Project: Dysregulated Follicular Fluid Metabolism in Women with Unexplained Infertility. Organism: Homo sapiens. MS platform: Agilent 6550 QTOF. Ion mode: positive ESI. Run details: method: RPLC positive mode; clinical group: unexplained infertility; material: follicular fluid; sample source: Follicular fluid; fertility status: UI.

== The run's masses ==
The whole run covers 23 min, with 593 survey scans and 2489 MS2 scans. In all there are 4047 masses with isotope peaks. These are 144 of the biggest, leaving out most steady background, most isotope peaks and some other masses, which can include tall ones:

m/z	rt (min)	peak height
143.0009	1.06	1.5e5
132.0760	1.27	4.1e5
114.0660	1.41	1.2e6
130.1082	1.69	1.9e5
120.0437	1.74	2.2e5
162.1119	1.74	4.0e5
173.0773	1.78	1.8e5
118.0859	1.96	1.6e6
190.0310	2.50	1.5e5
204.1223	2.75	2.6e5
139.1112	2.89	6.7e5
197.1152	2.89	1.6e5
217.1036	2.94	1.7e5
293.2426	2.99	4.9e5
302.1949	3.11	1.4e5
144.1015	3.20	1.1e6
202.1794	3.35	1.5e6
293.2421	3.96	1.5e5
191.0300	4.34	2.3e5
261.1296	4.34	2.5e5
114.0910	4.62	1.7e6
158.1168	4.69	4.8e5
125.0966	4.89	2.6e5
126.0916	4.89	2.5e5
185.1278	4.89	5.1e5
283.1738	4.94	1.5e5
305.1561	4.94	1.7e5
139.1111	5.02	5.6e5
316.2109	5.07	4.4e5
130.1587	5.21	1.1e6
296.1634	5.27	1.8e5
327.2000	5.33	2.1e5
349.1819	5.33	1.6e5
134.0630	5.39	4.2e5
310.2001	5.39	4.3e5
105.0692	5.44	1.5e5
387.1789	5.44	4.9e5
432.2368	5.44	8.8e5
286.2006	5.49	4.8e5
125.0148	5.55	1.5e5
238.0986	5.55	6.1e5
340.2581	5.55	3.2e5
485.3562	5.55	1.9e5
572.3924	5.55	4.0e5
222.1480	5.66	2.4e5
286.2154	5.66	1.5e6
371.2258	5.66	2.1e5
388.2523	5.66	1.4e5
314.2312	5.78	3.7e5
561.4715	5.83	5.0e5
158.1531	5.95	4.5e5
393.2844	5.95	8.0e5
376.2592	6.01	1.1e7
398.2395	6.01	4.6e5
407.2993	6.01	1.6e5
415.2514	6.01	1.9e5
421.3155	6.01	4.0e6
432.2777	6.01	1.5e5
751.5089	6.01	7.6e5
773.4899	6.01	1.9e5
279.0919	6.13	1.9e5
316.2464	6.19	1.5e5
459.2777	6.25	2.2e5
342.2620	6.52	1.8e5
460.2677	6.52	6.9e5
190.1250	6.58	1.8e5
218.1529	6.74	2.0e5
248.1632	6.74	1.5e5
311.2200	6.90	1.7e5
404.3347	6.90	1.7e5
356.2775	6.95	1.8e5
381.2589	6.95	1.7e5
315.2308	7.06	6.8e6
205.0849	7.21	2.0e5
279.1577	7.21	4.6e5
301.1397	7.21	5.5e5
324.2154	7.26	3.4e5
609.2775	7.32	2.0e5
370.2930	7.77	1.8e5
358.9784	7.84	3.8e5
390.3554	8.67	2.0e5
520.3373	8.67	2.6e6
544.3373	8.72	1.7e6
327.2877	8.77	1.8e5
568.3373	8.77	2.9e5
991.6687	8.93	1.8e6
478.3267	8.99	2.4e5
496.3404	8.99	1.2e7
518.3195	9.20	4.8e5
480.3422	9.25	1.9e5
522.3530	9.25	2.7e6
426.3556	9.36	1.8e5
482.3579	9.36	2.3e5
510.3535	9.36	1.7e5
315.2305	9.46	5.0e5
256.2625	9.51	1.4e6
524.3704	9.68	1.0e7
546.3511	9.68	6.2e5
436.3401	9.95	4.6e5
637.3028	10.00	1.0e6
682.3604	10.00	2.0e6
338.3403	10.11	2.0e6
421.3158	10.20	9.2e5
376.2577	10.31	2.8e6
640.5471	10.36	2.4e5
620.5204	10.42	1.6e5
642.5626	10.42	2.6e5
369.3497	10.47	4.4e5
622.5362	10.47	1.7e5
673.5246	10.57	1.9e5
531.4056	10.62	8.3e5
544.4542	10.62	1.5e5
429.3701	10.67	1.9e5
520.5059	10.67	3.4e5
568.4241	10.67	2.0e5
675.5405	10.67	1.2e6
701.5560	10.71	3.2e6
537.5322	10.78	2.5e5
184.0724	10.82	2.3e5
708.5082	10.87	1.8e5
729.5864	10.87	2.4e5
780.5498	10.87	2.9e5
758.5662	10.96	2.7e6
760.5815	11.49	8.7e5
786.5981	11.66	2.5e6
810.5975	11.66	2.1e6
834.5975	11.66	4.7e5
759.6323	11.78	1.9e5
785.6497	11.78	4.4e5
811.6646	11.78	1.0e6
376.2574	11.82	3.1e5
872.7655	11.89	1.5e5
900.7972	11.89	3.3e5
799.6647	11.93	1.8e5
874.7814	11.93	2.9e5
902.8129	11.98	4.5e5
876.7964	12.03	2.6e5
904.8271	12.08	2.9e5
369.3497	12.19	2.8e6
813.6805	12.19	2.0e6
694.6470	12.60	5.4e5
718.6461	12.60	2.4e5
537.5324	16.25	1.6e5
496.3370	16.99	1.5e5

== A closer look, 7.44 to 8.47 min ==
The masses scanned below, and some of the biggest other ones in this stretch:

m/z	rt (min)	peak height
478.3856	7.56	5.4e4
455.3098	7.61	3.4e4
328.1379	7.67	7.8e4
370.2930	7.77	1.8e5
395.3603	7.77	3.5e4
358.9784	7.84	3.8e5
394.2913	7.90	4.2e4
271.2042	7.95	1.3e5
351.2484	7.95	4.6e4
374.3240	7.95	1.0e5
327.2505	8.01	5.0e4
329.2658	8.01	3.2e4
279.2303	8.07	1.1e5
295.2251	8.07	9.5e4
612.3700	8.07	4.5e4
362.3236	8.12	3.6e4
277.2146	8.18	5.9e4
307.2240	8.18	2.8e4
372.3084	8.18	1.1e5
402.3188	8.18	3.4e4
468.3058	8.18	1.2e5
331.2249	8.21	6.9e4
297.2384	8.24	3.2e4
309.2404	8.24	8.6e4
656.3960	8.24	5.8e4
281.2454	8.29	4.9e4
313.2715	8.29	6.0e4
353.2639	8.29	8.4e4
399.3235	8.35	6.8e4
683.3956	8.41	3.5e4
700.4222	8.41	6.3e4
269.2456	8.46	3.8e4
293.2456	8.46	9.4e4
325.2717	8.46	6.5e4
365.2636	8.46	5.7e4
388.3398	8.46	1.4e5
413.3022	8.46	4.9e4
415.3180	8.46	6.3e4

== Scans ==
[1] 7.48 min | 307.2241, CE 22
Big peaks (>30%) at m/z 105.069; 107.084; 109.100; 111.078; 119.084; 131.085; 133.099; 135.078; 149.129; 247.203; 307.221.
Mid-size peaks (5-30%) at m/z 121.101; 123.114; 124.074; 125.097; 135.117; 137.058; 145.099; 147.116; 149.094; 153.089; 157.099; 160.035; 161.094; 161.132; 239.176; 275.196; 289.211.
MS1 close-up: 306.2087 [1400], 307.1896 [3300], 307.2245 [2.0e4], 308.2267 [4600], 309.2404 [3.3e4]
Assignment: Best ion formula, uncertain: C19H31O3+. Some main peaks are unassigned, so the spectrum may be mixed.

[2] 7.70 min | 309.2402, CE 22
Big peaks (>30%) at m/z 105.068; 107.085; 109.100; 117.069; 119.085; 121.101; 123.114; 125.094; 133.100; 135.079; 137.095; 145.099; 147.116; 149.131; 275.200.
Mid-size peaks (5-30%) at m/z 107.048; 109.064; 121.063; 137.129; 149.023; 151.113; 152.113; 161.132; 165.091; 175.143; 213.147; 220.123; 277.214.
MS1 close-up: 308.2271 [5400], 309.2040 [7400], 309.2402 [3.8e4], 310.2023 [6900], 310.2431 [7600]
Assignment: Best ion formula, uncertain: C19H33O3+.
Annotated peaks: 277.214 C18H29O2+ loss of CH4O; 275.200 C18H27O2+; 213.147 C12H21O3+ loss of C7H12; 161.132 C12H17+; 147.116 C11H15+; 145.099 C11H13+; 137.095 C9H13O+; 133.100 C10H13+; 121.101 C9H13+; 119.085 C9H11+; 117.069 C9H9+; 109.100 C8H13+; 109.064 C7H9O+; 107.085 C8H11+; 107.048 C7H7O+; 105.068 C8H9+

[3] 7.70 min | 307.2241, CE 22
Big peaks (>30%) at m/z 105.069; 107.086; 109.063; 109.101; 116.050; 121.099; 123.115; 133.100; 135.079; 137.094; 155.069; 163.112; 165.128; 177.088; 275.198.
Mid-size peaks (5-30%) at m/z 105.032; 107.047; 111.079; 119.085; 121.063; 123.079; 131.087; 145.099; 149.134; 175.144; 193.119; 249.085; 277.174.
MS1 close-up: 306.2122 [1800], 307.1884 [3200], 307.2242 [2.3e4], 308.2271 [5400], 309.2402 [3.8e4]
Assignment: Mass differences fit CH4O to 275.198. Small ions: 133.100 C10H13+, 109.101 C8H13+, 107.086 C8H11+, 105.069 C8H9+.

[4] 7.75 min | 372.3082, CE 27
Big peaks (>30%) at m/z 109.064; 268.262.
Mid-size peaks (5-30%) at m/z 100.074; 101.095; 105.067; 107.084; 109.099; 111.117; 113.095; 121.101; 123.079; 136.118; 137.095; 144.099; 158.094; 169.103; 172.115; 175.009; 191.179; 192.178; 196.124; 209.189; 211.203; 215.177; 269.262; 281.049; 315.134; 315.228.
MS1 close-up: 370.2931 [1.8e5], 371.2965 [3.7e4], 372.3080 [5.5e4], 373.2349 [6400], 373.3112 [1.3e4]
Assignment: Best ion formula, uncertain: C21H42NO4+.
Annotated peaks: 268.262 C17H34NO+; 211.203 C14H27O+; 209.189 C14H25O+; 191.179 C14H23+; 137.095 C9H13O+; 123.079 C8H11O+; 121.101 C9H13+; 113.095 C7H13O+; 109.064 C7H9O+; 101.095 C6H13O+; 100.074 C5H10NO+

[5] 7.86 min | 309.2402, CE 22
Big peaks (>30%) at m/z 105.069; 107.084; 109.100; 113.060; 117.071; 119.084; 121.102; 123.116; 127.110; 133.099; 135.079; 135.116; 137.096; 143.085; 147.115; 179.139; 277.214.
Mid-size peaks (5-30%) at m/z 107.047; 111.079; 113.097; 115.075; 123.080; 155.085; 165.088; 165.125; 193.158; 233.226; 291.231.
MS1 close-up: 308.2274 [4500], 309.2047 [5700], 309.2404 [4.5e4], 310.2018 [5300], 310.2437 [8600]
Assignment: Ion formula C19H33O3+; adduct and structure open.
Annotated peaks: 291.231 C19H31O2+ loss of H2O; 277.214 C18H29O2+ loss of CH4O; 233.226 C17H29+ loss of C2H4O3; 193.158 C13H21O+; 155.085 C12H11+; 147.115 C11H15+; 143.085 C11H11+; 137.096 C9H13O+; 135.116 C10H15+; 135.079 C9H11O+; 127.110 C8H15O+; 123.116 C9H15+; 123.080 C8H11O+; 115.075 C6H11O2+; 113.060 C6H9O2+; 111.079 C7H11O+; 109.100 C8H13+; 107.084 C8H11+; 105.069 C8H9+

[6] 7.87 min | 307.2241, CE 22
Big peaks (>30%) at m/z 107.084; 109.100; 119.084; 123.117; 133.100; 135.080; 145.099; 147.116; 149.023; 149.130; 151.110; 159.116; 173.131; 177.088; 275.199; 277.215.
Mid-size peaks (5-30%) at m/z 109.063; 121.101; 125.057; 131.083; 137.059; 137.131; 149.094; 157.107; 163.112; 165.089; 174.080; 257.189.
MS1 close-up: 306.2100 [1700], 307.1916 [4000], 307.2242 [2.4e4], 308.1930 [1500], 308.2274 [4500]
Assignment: Best ion formula, uncertain: C19H31O3+.

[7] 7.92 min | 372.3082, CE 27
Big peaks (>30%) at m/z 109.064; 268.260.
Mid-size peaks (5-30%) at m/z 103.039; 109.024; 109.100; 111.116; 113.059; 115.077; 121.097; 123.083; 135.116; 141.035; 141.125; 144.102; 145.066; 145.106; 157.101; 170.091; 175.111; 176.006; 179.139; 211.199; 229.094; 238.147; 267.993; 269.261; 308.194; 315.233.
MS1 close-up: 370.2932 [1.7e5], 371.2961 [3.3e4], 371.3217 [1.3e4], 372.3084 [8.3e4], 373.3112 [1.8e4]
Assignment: Best ion formula, uncertain: C21H42NO4+.

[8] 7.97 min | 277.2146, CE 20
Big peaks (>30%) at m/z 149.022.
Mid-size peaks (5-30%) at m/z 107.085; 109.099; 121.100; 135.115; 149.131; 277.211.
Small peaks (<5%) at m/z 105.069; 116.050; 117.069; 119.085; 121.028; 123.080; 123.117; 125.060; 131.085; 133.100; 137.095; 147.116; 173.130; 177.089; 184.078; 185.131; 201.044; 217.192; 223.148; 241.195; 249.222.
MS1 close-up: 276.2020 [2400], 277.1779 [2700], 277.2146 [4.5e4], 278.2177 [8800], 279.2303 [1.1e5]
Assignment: This mass peaks at the same time as that of scan 2, which has this ion among its fragments, so it may be a piece broken off in the ion source. Going by this scan only: Best ion formula, uncertain: C18H29O2+. Some main peaks are unassigned, so the spectrum may be mixed.

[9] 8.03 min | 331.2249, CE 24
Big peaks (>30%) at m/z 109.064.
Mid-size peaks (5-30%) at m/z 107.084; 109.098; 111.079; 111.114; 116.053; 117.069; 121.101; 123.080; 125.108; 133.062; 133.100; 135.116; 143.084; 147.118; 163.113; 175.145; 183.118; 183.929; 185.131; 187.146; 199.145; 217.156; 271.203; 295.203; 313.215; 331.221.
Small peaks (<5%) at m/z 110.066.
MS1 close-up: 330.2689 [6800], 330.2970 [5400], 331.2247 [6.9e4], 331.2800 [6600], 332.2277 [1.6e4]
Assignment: Ion formula C21H31O3+; adduct and structure open. Likely class: Steroids and steroid derivatives.
Annotated peaks: 331.221 C21H31O3+ (precursor); 313.215 C21H29O2+ loss of H2O; 295.203 C21H27O+ loss of 2 H2O; 271.203 C19H27O+ loss of C2H4O2; 187.146 C14H19+; 185.131 C14H17+; 143.084 C11H11+; 135.116 C10H15+; 133.100 C10H13+; 123.080 C8H11O+; 121.101 C9H13+; 117.069 C9H9+; 109.064 C7H9O+; 107.084 C8H11+
Ranked candidates for C21H30O3 [M+H]+: 10% 16alpha-hydroxyprogesterone, CC(=O)C1C(O)CC2C3CCC4=CC(=O)CCC4(C)C3CCC21C; 10% hydroxyprogesterone, CC(=O)C1(O)CCC2C3CCC4=CC(=O)CCC4(C)C3CCC21C; 7% COC(=O)C1CCC2C3CCC4=CC(=O)CCC4(C)C3CCC12C; 73% none of these

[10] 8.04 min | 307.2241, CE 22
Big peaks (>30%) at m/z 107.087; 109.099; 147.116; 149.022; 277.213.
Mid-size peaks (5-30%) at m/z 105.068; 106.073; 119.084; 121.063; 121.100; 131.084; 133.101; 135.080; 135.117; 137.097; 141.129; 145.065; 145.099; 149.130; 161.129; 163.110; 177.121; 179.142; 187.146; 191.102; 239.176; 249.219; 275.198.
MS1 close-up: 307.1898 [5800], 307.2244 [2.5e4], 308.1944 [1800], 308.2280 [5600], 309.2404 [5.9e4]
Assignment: Mass differences fit CH2O to 277.213, CH4O to 275.198. Small ions: 147.116 C11H15+, 121.100 C9H13+.

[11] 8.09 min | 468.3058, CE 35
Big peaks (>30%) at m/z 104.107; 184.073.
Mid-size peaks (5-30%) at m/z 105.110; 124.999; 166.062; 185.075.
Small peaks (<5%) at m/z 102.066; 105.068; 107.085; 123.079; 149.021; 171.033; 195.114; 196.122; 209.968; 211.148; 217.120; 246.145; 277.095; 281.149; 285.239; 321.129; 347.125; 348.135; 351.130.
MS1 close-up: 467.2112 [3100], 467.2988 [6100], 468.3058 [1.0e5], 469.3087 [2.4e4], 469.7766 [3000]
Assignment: Level 3: LPC 14:0 | C22H46NO7P | [M+H]+.
Annotated peaks: 184.073 C5H15NO4P+; 166.062 C5H13NO3P+; 124.999 C2H6O4P+; 104.107 C5H14NO+

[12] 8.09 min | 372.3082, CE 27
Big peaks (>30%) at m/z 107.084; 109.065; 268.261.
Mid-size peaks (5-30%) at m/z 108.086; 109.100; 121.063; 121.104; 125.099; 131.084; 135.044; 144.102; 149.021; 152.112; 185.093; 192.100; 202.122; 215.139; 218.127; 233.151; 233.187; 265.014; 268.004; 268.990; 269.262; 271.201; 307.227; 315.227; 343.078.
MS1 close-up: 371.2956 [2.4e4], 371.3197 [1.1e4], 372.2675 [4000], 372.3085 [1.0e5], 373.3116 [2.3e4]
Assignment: Best ion formula, uncertain: C21H42NO4+. This scan alone may not settle the call.

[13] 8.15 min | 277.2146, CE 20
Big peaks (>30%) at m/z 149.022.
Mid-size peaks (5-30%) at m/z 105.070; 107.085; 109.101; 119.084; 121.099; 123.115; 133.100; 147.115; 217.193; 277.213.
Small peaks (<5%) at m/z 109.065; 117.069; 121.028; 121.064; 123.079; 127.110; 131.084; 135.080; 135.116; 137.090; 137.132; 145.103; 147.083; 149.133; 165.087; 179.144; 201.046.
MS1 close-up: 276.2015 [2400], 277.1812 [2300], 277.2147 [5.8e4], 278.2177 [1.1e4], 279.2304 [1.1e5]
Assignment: This mass peaks at the same time as that of scan 2, whose fragments include this mass, so it may be a piece formed before the scan. Going by this scan only: Best ion formula, uncertain: C18H29O2+. This scan alone may not settle the call. Some main peaks are unassigned, so the spectrum may be mixed.

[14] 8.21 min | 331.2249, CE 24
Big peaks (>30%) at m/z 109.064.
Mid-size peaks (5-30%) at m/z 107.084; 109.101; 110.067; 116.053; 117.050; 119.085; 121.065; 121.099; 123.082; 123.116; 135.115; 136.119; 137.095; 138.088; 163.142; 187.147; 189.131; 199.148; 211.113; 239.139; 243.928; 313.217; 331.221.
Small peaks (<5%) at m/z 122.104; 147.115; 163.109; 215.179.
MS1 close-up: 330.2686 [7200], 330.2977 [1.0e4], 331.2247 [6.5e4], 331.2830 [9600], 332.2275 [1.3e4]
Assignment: Ion formula C21H31O3+; adduct and structure open. Likely class: Steroids and steroid derivatives.
Annotated peaks: 331.221 C21H31O3+ (precursor); 215.179 C16H23+; 199.148 C15H19+; 187.147 C14H19+; 147.115 C11H15+; 137.095 C9H13O+; 135.115 C10H15+; 123.116 C9H15+; 121.065 C8H9O+; 119.085 C9H11+; 109.101 C8H13+; 109.064 C7H9O+
Ranked candidates for C21H30O3 [M+H]+: 12% 16alpha-hydroxyprogesterone, CC(=O)C1C(O)CC2C3CCC4=CC(=O)CCC4(C)C3CCC21C; 8% hydroxyprogesterone, CC(=O)C1(O)CCC2C3CCC4=CC(=O)CCC4(C)C3CCC21C; 80% none of these

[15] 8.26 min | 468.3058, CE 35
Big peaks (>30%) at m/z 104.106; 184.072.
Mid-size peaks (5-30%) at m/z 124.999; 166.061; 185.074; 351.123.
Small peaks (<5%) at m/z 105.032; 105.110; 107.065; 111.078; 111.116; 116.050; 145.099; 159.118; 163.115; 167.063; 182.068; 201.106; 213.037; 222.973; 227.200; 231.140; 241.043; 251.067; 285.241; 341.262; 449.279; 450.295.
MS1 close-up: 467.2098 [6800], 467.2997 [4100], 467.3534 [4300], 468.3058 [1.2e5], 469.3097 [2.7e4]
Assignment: LPC 14:0, C22H46NO7P, [M+H]+; lysophosphatidylcholine by its class-specific fragments.
Annotated peaks: 184.072 C5H15NO4P+; 124.999 C2H6O4P+; 104.106 C5H14NO+

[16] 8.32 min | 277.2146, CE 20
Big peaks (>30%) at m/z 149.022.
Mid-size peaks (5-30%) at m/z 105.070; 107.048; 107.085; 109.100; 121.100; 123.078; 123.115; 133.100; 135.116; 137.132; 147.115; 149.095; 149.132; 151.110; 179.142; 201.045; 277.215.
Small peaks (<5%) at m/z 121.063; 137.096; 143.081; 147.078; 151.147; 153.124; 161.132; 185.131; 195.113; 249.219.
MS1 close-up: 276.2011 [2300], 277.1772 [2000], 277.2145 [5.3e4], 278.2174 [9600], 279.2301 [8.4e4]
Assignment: This mass peaks at the same time as that of scan 2, which has this ion among its fragments, so it may be a piece broken off in the ion source. Without that clue: Ion formula C18H29O2+; adduct and structure open. Some main peaks are unassigned, so the spectrum may be mixed.

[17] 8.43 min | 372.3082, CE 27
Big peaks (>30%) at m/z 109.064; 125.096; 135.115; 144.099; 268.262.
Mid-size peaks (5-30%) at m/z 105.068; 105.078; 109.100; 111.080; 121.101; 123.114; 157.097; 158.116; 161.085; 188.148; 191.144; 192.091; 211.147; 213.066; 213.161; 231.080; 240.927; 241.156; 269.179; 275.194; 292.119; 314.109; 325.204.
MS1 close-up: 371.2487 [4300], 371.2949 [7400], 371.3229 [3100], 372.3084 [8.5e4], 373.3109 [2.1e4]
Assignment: Best ion formula, uncertain: C21H42NO4+. Some main peaks are unassigned, so the spectrum may be mixed.

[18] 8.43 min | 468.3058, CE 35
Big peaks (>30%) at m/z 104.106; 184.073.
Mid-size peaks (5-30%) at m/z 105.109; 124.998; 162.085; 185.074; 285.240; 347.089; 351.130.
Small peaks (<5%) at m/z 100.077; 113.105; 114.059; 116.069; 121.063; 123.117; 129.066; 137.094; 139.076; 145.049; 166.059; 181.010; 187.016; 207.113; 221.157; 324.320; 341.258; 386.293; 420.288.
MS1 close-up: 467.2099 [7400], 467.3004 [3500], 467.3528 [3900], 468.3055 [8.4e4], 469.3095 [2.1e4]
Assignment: Level 3: LPC 14:0 | C22H46NO7P | [M+H]+.
Annotated peaks: 285.240 C17H33O3+; 184.073 C5H15NO4P+; 124.998 C2H6O4P+; 104.106 C5H14NO+

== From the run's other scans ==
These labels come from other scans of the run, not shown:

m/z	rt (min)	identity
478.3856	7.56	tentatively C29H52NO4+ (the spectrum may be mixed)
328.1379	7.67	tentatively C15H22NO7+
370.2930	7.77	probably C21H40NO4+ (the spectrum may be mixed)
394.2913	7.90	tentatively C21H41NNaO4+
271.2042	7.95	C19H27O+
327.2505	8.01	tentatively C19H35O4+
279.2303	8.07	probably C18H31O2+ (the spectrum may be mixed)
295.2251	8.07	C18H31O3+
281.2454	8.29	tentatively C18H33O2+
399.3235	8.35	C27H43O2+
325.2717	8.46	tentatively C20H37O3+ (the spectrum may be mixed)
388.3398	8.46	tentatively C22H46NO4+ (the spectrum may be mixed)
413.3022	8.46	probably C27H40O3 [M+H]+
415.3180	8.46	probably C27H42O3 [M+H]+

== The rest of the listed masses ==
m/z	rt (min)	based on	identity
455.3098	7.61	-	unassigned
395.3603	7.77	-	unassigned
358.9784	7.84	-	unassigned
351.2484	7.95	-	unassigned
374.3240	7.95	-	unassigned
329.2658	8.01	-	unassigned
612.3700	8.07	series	probably an ethoxylated polymer, in a series with steps of C2H4O
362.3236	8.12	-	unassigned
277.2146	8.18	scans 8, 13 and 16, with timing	C18H29O2+, probably an in-source fragment of the molecule that gives 309.2404 (tentatively C19H33O3+)
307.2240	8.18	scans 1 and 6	tentatively C19H31O3+ (the spectrum may be mixed)
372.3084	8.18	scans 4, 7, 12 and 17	tentatively C21H42NO4+
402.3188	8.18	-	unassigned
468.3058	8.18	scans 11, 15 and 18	LPC 14:0, C22H46NO7P [M+H]+
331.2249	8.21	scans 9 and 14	C21H31O3+
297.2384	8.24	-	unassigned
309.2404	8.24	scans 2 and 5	tentatively C19H33O3+
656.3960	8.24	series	probably an ethoxylated polymer, in a series with steps of C2H4O
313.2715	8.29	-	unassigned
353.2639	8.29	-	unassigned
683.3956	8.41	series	probably an ethoxylated polymer, in a series with steps of C2H4O
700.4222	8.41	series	probably an ethoxylated polymer, in a series with steps of C2H4O
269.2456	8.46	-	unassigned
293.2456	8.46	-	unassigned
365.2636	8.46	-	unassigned